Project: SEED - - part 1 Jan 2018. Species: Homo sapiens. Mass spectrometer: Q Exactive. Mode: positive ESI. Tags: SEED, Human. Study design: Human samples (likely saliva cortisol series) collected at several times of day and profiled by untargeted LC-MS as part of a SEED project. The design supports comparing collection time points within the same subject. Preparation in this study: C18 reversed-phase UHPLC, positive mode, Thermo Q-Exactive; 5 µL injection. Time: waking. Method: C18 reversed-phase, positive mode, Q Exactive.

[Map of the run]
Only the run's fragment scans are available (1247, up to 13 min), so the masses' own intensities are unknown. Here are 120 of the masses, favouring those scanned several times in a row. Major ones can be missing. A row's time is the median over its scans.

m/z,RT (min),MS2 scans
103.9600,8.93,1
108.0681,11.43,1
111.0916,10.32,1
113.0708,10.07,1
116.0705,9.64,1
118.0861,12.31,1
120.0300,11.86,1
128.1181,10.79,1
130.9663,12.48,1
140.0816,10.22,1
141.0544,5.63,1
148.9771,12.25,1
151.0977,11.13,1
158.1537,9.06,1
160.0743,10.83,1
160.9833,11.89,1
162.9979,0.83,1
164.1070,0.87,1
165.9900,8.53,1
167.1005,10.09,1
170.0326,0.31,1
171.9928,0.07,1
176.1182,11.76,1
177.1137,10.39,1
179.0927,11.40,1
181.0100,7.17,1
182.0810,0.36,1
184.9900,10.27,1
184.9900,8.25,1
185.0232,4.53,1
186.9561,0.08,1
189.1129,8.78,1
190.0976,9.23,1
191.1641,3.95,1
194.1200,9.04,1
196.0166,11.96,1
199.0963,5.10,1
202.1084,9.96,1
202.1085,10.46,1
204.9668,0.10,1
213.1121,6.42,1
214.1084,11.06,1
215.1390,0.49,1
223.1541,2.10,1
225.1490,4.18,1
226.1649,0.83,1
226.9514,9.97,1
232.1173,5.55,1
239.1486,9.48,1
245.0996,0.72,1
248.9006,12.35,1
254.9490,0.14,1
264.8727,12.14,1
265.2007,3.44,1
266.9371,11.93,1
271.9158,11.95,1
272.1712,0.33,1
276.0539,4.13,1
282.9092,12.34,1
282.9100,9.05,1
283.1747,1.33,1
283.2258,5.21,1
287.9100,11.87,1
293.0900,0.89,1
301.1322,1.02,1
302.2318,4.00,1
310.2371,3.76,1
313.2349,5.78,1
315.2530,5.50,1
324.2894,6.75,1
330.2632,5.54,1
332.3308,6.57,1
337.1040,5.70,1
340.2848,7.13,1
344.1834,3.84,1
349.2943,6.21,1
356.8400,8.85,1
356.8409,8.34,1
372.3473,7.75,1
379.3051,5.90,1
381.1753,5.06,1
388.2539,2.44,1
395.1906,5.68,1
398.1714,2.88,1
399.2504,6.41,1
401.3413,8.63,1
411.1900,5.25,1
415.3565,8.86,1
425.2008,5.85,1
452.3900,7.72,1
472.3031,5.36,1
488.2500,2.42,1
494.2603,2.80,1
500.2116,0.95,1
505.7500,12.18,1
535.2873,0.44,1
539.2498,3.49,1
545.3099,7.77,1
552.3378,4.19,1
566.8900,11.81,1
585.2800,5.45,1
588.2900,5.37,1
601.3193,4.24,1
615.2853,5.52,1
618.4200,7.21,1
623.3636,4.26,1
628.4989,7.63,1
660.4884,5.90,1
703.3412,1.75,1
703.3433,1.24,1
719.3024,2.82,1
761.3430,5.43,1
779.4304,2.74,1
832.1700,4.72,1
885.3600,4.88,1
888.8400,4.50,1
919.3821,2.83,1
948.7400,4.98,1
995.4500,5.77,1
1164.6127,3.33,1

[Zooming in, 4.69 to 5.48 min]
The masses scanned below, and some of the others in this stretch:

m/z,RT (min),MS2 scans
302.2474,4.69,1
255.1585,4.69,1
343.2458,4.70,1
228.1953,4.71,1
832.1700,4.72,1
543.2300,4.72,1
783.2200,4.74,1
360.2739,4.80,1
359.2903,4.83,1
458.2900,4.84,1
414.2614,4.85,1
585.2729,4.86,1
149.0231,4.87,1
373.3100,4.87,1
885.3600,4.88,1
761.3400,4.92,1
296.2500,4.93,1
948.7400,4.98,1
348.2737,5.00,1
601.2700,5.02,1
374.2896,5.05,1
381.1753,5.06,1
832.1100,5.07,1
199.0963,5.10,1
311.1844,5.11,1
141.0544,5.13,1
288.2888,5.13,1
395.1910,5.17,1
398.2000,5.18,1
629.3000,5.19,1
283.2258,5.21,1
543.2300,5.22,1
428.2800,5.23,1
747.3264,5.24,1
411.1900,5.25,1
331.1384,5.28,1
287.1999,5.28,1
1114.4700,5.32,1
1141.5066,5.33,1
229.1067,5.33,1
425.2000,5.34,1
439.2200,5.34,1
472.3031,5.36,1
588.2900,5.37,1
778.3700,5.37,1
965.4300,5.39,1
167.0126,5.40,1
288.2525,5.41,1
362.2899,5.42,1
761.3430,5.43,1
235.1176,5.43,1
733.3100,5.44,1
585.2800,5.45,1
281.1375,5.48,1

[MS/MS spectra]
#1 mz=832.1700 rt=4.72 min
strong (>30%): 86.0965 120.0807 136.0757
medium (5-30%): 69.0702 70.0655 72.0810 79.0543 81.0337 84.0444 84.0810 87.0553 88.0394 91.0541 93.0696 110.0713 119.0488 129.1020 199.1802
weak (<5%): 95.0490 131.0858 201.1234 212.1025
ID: Small ions: 136.0757 C8H10NO+, 120.0807 C8H10N+, 110.0713 C5H8N3+, 93.0696 C7H9+, 91.0541 C7H7+, 88.0394 C3H6NO2+, 87.0553 C3H7N2O+, 86.0965 C5H12N+, 84.0810 C5H10N+, 84.0444 C4H6NO+, 81.0337 C5H5O+, 79.0543 C6H7+, 72.0810 C4H10N+, 70.0655 C4H8N+, 69.0702 C5H9+. Formula: undetermined. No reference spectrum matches.

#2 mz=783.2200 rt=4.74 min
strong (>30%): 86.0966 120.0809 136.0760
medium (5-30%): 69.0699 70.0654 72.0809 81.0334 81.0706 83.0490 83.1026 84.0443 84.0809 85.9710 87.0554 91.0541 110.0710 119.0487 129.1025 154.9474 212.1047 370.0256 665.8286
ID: Small ions: 136.0760 C8H10NO+, 129.1025 C6H13N2O+, 120.0809 C8H10N+, 110.0710 C5H8N3+, 91.0541 C7H7+, 87.0554 C3H7N2O+, 86.0966 C5H12N+, 84.0809 C5H10N+, 84.0443 C4H6NO+, 81.0706 C6H9+, 81.0334 C5H5O+, 72.0809 C4H10N+, 70.0654 C4H8N+, 69.0699 C5H9+. Formula: undetermined. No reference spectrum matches.

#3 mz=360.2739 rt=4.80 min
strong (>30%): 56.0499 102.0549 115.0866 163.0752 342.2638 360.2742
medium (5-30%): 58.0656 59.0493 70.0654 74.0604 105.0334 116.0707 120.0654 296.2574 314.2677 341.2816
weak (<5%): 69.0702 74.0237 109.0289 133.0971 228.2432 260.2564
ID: C19H38NO5+; most likely C19H37NO5 as [M+H]+. No structure assigned. Estimated probability 0.88.
Assigned peaks: m/z 360.2742 C19H38NO5+ precursor | m/z 342.2638 C19H36NO4+ (H2O lost) | m/z 314.2677 C18H36NO3+ (CH2O2 lost) | m/z 296.2574 C18H34NO2+ (CH2O2 + H2O lost) | m/z 163.0752 C10H11O2+ | m/z 120.0654 C4H10NO3+ | m/z 116.0707 C5H10NO2+ | m/z 109.0289 C6H5O2+ | m/z 105.0334 C7H5O+ | m/z 102.0549 C4H8NO2+ | m/z 74.0604 C3H8NO+ | m/z 74.0237 C2H4NO2+ | m/z 70.0654 C4H8N+ | m/z 69.0702 C5H9+ | m/z 59.0493 C3H7O+ | m/z 58.0656 C3H8N+ | m/z 56.0499 C3H6N+

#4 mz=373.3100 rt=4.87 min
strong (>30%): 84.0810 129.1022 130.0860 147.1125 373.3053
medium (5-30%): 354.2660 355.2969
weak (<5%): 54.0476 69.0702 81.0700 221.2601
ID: Small ions: 147.1125 C6H15N2O2+, 129.1022 C6H13N2O+, 84.0810 C5H10N+. Formula: undetermined. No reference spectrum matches.

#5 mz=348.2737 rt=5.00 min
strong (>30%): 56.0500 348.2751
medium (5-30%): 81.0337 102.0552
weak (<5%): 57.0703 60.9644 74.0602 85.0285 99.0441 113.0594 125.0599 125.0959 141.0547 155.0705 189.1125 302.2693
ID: Best ion formula, uncertain: C18H38NO5+. Estimated probability 0.88.
Assigned peaks: m/z 348.2751 C18H38NO5+ precursor | m/z 189.1125 C9H17O4+ | m/z 155.0705 C8H11O3+ | m/z 141.0547 C7H9O3+ | m/z 102.0552 C4H8NO2+ | m/z 81.0337 C5H5O+ | m/z 56.0500 C3H6N+

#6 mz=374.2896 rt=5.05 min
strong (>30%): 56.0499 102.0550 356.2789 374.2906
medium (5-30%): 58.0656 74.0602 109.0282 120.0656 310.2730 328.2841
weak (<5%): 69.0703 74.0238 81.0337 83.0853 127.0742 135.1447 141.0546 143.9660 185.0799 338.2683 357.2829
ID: C20H40NO5+; most likely C20H39NO5 as [M+H]+. No structure assigned. Estimated probability 0.98.
Assigned peaks: m/z 374.2906 C20H40NO5+ precursor | m/z 356.2789 C20H38NO4+ (H2O lost) | m/z 328.2841 C19H38NO3+ (CH2O2 lost) | m/z 310.2730 C19H36NO2+ (CH2O2 + H2O lost) | m/z 120.0656 C4H10NO3+ | m/z 109.0282 C6H5O2+ | m/z 102.0550 C4H8NO2+ | m/z 74.0602 C3H8NO+ | m/z 74.0238 C2H4NO2+ | m/z 69.0703 C5H9+ | m/z 58.0656 C3H8N+ | m/z 56.0499 C3H6N+

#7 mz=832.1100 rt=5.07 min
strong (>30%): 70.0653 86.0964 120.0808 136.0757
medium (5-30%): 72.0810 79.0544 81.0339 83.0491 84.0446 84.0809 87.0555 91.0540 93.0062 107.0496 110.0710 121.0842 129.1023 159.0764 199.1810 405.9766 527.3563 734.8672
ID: Small ions: 159.0764 C6H11N2O3+, 136.0757 C8H10NO+, 129.1023 C6H13N2O+, 120.0808 C8H10N+, 110.0710 C5H8N3+, 107.0496 C7H7O+, 91.0540 C7H7+, 87.0555 C3H7N2O+, 86.0964 C5H12N+, 84.0809 C5H10N+, 84.0446 C4H6NO+, 83.0491 C5H7O+, 81.0339 C5H5O+, 79.0544 C6H7+, 72.0810 C4H10N+, 70.0653 C4H8N+. Formula: undetermined. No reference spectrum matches.

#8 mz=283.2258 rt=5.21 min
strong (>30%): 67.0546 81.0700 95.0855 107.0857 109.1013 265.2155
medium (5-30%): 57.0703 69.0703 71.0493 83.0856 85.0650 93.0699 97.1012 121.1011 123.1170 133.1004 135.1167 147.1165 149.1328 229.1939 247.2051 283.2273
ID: The ion is C17H31O3+. Estimated probability 0.98.
Assigned peaks: m/z 283.2273 C17H31O3+ precursor | m/z 265.2155 C17H29O2+ (H2O lost) | m/z 247.2051 C17H27O+ (2 H2O lost) | m/z 229.1939 C17H25+ (3 H2O lost) | m/z 149.1328 C11H17+ | m/z 147.1165 C11H15+ | m/z 135.1167 C10H15+ | m/z 133.1004 C10H13+ | m/z 123.1170 C9H15+ | m/z 121.1011 C9H13+ | m/z 109.1013 C8H13+ | m/z 107.0857 C8H11+ | m/z 97.1012 C7H13+ | m/z 95.0855 C7H11+ | m/z 93.0699 C7H9+ | m/z 85.0650 C5H9O+ | m/z 83.0856 C6H11+ | m/z 81.0700 C6H9+ | m/z 71.0493 C4H7O+ | m/z 69.0703 C5H9+ | m/z 67.0546 C5H7+ | m/z 57.0703 C4H9+

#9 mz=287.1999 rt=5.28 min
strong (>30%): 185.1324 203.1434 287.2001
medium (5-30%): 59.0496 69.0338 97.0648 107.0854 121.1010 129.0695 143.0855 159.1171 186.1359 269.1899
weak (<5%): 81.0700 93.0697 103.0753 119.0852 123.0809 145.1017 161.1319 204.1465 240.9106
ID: Best ion formula, uncertain: C19H27O2+. Estimated probability 0.86.
Assigned peaks: m/z 287.2001 C19H27O2+ precursor | m/z 269.1899 C19H25O+ (H2O lost) | m/z 203.1434 C14H19O+ (C5H8O lost) | m/z 185.1324 C14H17+ | m/z 159.1171 C12H15+ | m/z 143.0855 C11H11+ | m/z 129.0695 C10H9+ | m/z 123.0809 C8H11O+ | m/z 121.1010 C9H13+ | m/z 107.0854 C8H11+ | m/z 97.0648 C6H9O+ | m/z 93.0697 C7H9+ | m/z 81.0700 C6H9+ | m/z 69.0338 C4H5O+ | m/z 59.0496 C3H7O+

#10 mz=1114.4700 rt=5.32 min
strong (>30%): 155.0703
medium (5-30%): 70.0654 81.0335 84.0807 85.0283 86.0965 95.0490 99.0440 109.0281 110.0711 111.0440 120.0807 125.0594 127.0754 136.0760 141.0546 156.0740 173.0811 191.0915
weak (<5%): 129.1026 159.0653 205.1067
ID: Small ions: 155.0703 C8H11O3+, 141.0546 C7H9O3+, 136.0760 C8H10NO+, 127.0754 C7H11O2+, 120.0807 C8H10N+, 111.0440 C6H7O2+, 110.0711 C5H8N3+, 99.0440 C5H7O2+, 95.0490 C6H7O+, 86.0965 C5H12N+, 85.0283 C4H5O2+, 84.0807 C5H10N+, 81.0335 C5H5O+, 70.0654 C4H8N+. Formula: undetermined. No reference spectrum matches.

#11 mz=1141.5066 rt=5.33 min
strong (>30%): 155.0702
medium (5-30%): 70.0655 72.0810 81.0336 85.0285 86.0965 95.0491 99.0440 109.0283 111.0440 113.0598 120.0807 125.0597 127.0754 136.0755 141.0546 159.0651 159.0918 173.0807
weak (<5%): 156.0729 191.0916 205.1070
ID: Small ions: 159.0918 C10H11N2+, 155.0702 C8H11O3+, 141.0546 C7H9O3+, 127.0754 C7H11O2+, 125.0597 C7H9O2+, 120.0807 C8H10N+, 113.0598 C6H9O2+, 111.0440 C6H7O2+, 99.0440 C5H7O2+, 95.0491 C6H7O+, 86.0965 C5H12N+, 85.0285 C4H5O2+, 81.0336 C5H5O+, 72.0810 C4H10N+, 70.0655 C4H8N+. Formula: undetermined. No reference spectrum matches.

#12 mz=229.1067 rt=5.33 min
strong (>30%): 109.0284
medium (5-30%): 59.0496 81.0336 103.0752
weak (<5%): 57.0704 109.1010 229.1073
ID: Likely 5-[2-(2-methoxyethoxy)ethoxymethyl]furan-2-carbaldehyde, COCCOCCOCc1ccc(C=O)o1 (C11H16O5, [M+H]+). Estimated probability 0.76.
Assigned peaks: m/z 229.1073 C11H17O5+ precursor | m/z 109.0284 C6H5O2+ (piece *Cc1ccc(C=O)o1) | m/z 103.0752 C5H11O2+ | m/z 81.0336 C5H5O+ | m/z 59.0496 C3H7O+ | m/z 57.0704 C4H9+
Candidates for C11H16O5 [M+H]+, with the chance of each: 5-[2-(2-methoxyethoxy)ethoxymethyl]furan-2-carbaldehyde, COCCOCCOCc1ccc(C=O)o1: 0.76 | something else: 0.24

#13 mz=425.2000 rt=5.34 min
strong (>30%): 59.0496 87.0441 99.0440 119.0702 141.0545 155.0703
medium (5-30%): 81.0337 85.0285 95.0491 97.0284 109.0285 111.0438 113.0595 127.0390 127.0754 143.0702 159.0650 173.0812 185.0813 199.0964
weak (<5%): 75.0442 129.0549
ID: Best ion formula, uncertain: C18H33O11+. Estimated probability 0.71.
Assigned peaks: m/z 199.0964 C10H15O4+ | m/z 185.0813 C9H13O4+ | m/z 173.0812 C8H13O4+ | m/z 159.0650 C7H11O4+ | m/z 155.0703 C8H11O3+ | m/z 143.0702 C7H11O3+ | m/z 141.0545 C7H9O3+ | m/z 129.0549 C6H9O3+ | m/z 127.0754 C7H11O2+ | m/z 127.0390 C6H7O3+ | m/z 119.0702 C5H11O3+ | m/z 113.0595 C6H9O2+ | m/z 111.0438 C6H7O2+ | m/z 109.0285 C6H5O2+ | m/z 99.0440 C5H7O2+ | m/z 97.0284 C5H5O2+ | m/z 95.0491 C6H7O+ | m/z 87.0441 C4H7O2+ | m/z 85.0285 C4H5O2+ | m/z 81.0337 C5H5O+ | m/z 75.0442 C3H7O2+ | m/z 59.0496 C3H7O+

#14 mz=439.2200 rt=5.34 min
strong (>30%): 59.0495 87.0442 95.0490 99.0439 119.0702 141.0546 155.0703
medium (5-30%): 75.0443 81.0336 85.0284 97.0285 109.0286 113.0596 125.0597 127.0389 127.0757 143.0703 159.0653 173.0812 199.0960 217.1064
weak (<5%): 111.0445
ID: Small ions: 155.0703 C8H11O3+, 143.0703 C7H11O3+, 141.0546 C7H9O3+, 127.0757 C7H11O2+, 127.0389 C6H7O3+, 125.0597 C7H9O2+, 119.0702 C5H11O3+, 113.0596 C6H9O2+, 109.0286 C6H5O2+, 97.0285 C5H5O2+, 87.0442 C4H7O2+, 85.0284 C4H5O2+, 81.0336 C5H5O+, 75.0443 C3H7O2+, 59.0495 C3H7O+. Formula: undetermined. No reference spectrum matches.

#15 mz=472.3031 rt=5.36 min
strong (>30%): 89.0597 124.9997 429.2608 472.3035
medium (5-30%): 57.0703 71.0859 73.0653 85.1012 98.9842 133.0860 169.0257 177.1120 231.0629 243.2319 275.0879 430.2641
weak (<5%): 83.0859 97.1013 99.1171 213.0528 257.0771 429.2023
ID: Small ions: 133.0860 C6H13O3+, 89.0597 C4H9O2+, 85.1012 C6H13+, 73.0653 C4H9O+, 71.0859 C5H11+, 57.0703 C4H9+. Ranked ion formulas (unconfirmed): C21H47NO8P+, score 0.16. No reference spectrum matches.

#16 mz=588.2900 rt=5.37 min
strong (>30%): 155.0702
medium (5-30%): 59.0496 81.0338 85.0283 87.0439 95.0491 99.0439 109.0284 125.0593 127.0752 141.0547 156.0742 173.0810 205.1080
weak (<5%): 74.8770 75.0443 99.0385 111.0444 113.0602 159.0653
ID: Best ion formula, uncertain: C24H46NO15+. Estimated probability 0.67.
Assigned peaks: m/z 205.1080 C9H17O5+ | m/z 173.0810 C8H13O4+ | m/z 159.0653 C7H11O4+ | m/z 155.0702 C8H11O3+ | m/z 141.0547 C7H9O3+ | m/z 127.0752 C7H11O2+ | m/z 125.0593 C7H9O2+ | m/z 113.0602 C6H9O2+ | m/z 111.0444 C6H7O2+ | m/z 109.0284 C6H5O2+ | m/z 99.0439 C5H7O2+ | m/z 95.0491 C6H7O+ | m/z 87.0439 C4H7O2+ | m/z 85.0283 C4H5O2+ | m/z 81.0338 C5H5O+ | m/z 75.0443 C3H7O2+ | m/z 59.0496 C3H7O+

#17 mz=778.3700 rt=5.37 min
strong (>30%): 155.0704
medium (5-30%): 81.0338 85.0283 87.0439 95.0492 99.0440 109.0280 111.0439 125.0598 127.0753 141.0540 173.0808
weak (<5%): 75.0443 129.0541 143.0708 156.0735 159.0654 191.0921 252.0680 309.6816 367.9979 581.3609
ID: Best ion formula, uncertain: C32H60NO20+. Estimated probability 0.66.
Assigned peaks: m/z 173.0808 C8H13O4+ | m/z 159.0654 C7H11O4+ | m/z 155.0704 C8H11O3+ | m/z 141.0540 C7H9O3+ | m/z 127.0753 C7H11O2+ | m/z 125.0598 C7H9O2+ | m/z 111.0439 C6H7O2+ | m/z 109.0280 C6H5O2+ | m/z 99.0440 C5H7O2+ | m/z 95.0492 C6H7O+ | m/z 87.0439 C4H7O2+ | m/z 85.0283 C4H5O2+ | m/z 81.0338 C5H5O+

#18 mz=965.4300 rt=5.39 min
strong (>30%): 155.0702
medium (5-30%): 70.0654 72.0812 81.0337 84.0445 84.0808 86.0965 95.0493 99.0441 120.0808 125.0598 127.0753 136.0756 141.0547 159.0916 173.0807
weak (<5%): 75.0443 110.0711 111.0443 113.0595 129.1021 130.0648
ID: Small ions: 159.0916 C10H11N2+, 155.0702 C8H11O3+, 141.0547 C7H9O3+, 136.0756 C8H10NO+, 127.0753 C7H11O2+, 125.0598 C7H9O2+, 120.0808 C8H10N+, 99.0441 C5H7O2+, 95.0493 C6H7O+, 86.0965 C5H12N+, 84.0808 C5H10N+, 84.0445 C4H6NO+, 81.0337 C5H5O+, 72.0812 C4H10N+, 70.0654 C4H8N+. Formula: undetermined. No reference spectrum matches.

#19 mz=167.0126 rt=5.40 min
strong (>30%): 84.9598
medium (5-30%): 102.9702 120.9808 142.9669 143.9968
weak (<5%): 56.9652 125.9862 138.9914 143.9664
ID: Likely inorganic or metal-containing ion. Estimated probability 0.80.

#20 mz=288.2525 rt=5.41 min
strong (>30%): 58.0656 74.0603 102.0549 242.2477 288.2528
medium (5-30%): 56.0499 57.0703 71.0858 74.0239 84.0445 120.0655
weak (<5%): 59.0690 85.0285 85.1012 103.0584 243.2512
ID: C16H34NO3+; most likely C16H33NO3 as [M+H]+. No structure assigned. Estimated probability 0.95.
Assigned peaks: m/z 288.2528 C16H34NO3+ precursor | m/z 242.2477 C15H32NO+ (CH2O2 lost) | m/z 120.0655 C4H10NO3+ | m/z 102.0549 C4H8NO2+ | m/z 84.0445 C4H6NO+ | m/z 74.0603 C3H8NO+ | m/z 74.0239 C2H4NO2+ | m/z 71.0858 C5H11+ | m/z 58.0656 C3H8N+ | m/z 57.0703 C4H9+ | m/z 56.0499 C3H6N+

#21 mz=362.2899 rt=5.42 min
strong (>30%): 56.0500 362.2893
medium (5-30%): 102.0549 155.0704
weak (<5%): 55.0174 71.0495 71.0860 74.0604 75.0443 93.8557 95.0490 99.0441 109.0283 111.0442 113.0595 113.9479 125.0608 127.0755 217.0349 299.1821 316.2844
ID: Best ion formula, uncertain: C19H40NO5+. Estimated probability 0.79.
Assigned peaks: m/z 362.2893 C19H40NO5+ precursor | m/z 155.0704 C8H11O3+ | m/z 102.0549 C4H8NO2+ | m/z 95.0490 C6H7O+ | m/z 56.0500 C3H6N+

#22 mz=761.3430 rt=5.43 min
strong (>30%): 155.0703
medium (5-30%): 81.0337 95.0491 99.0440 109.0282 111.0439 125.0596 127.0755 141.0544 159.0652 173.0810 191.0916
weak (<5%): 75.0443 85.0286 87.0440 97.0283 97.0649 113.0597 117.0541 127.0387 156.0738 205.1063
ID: Best ion formula, uncertain: C32H57O20+. Another ion of the same compound would help confirm this. Estimated probability 0.63.
Assigned peaks: m/z 191.0916 C8H15O5+ | m/z 173.0810 C8H13O4+ | m/z 159.0652 C7H11O4+ | m/z 155.0703 C8H11O3+ | m/z 141.0544 C7H9O3+ | m/z 127.0755 C7H11O2+ | m/z 125.0596 C7H9O2+ | m/z 111.0439 C6H7O2+ | m/z 109.0282 C6H5O2+ | m/z 99.0440 C5H7O2+ | m/z 95.0491 C6H7O+ | m/z 81.0337 C5H5O+

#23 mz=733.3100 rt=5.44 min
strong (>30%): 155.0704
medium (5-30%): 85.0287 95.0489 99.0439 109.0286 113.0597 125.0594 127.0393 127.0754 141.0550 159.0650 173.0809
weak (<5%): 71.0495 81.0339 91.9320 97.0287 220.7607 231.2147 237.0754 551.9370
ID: Ranked ion formulas (unconfirmed): C34H53O15S+, score 0.62. The first would be C34H52O15S as [M+H]+. Under C34H53O15S+: fragment formulas: 173.0809 C8H13O4+, 159.0650 C7H11O4+, 155.0704 C8H11O3+, 141.0550 C7H9O3+, 127.0754 C7H11O2+, 127.0393 C6H7O3+, 125.0594 C7H9O2+, 113.0597 C6H9O2+, 109.0286 C6H5O2+, 99.0439 C5H7O2+, 97.0287 C5H5O2+, 95.0489 C6H7O+, 85.0287 C4H5O2+, 81.0339 C5H5O+, 71.0495 C4H7O+. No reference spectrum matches.

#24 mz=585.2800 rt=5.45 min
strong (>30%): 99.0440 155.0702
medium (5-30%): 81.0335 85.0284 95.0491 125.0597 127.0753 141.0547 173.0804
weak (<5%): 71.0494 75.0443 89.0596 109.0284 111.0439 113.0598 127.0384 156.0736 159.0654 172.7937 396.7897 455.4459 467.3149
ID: Small ions: 155.0702 C8H11O3+, 141.0547 C7H9O3+, 127.0753 C7H11O2+, 125.0597 C7H9O2+, 99.0440 C5H7O2+, 95.0491 C6H7O+, 85.0284 C4H5O2+, 81.0335 C5H5O+. Ranked ion formulas (unconfirmed): C31H41N2O9+, score 0.18. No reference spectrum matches.

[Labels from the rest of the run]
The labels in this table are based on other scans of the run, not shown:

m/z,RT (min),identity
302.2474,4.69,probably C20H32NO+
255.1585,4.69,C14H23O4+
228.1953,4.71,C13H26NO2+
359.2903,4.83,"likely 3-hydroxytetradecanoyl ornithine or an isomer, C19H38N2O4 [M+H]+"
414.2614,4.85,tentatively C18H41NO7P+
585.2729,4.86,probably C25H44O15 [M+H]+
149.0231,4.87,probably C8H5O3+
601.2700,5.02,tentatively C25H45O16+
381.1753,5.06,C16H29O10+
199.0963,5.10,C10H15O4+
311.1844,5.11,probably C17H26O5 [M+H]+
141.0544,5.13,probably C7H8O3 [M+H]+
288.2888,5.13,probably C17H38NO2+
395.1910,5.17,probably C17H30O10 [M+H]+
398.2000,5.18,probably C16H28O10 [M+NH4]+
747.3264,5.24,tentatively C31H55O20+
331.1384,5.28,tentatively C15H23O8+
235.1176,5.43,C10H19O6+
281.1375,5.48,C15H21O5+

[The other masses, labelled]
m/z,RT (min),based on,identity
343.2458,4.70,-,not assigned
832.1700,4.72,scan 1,not assigned
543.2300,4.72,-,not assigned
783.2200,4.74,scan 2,not assigned
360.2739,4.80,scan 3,probably C19H37NO5 [M+H]+
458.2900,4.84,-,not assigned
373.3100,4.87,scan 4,not assigned
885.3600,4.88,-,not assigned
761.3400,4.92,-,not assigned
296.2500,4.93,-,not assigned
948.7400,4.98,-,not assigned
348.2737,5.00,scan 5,tentatively C18H38NO5+
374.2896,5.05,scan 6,probably C20H39NO5 [M+H]+
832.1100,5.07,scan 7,not assigned
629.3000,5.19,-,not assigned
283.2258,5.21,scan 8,C17H31O3+
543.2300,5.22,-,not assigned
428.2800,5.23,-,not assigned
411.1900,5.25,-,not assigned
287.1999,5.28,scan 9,tentatively C19H27O2+
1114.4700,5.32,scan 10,not assigned
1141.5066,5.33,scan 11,not assigned
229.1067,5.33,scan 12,"likely 5-[2-(2-methoxyethoxy)ethoxymethyl]furan-2-carbaldehyde, C11H16O5 [M+H]+"
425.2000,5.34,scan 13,tentatively C18H33O11+
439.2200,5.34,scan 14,not assigned
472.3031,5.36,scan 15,not assigned
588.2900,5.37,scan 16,tentatively C24H46NO15+
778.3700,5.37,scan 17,tentatively C32H60NO20+
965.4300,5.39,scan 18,not assigned
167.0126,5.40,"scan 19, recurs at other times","probably an inorganic or metal-containing ion (perhaps background, or a peak's tail)"
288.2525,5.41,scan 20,probably C16H33NO3 [M+H]+
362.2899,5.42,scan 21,tentatively C19H40NO5+
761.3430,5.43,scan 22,tentatively C32H57O20+
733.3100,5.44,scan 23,not assigned
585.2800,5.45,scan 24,not assigned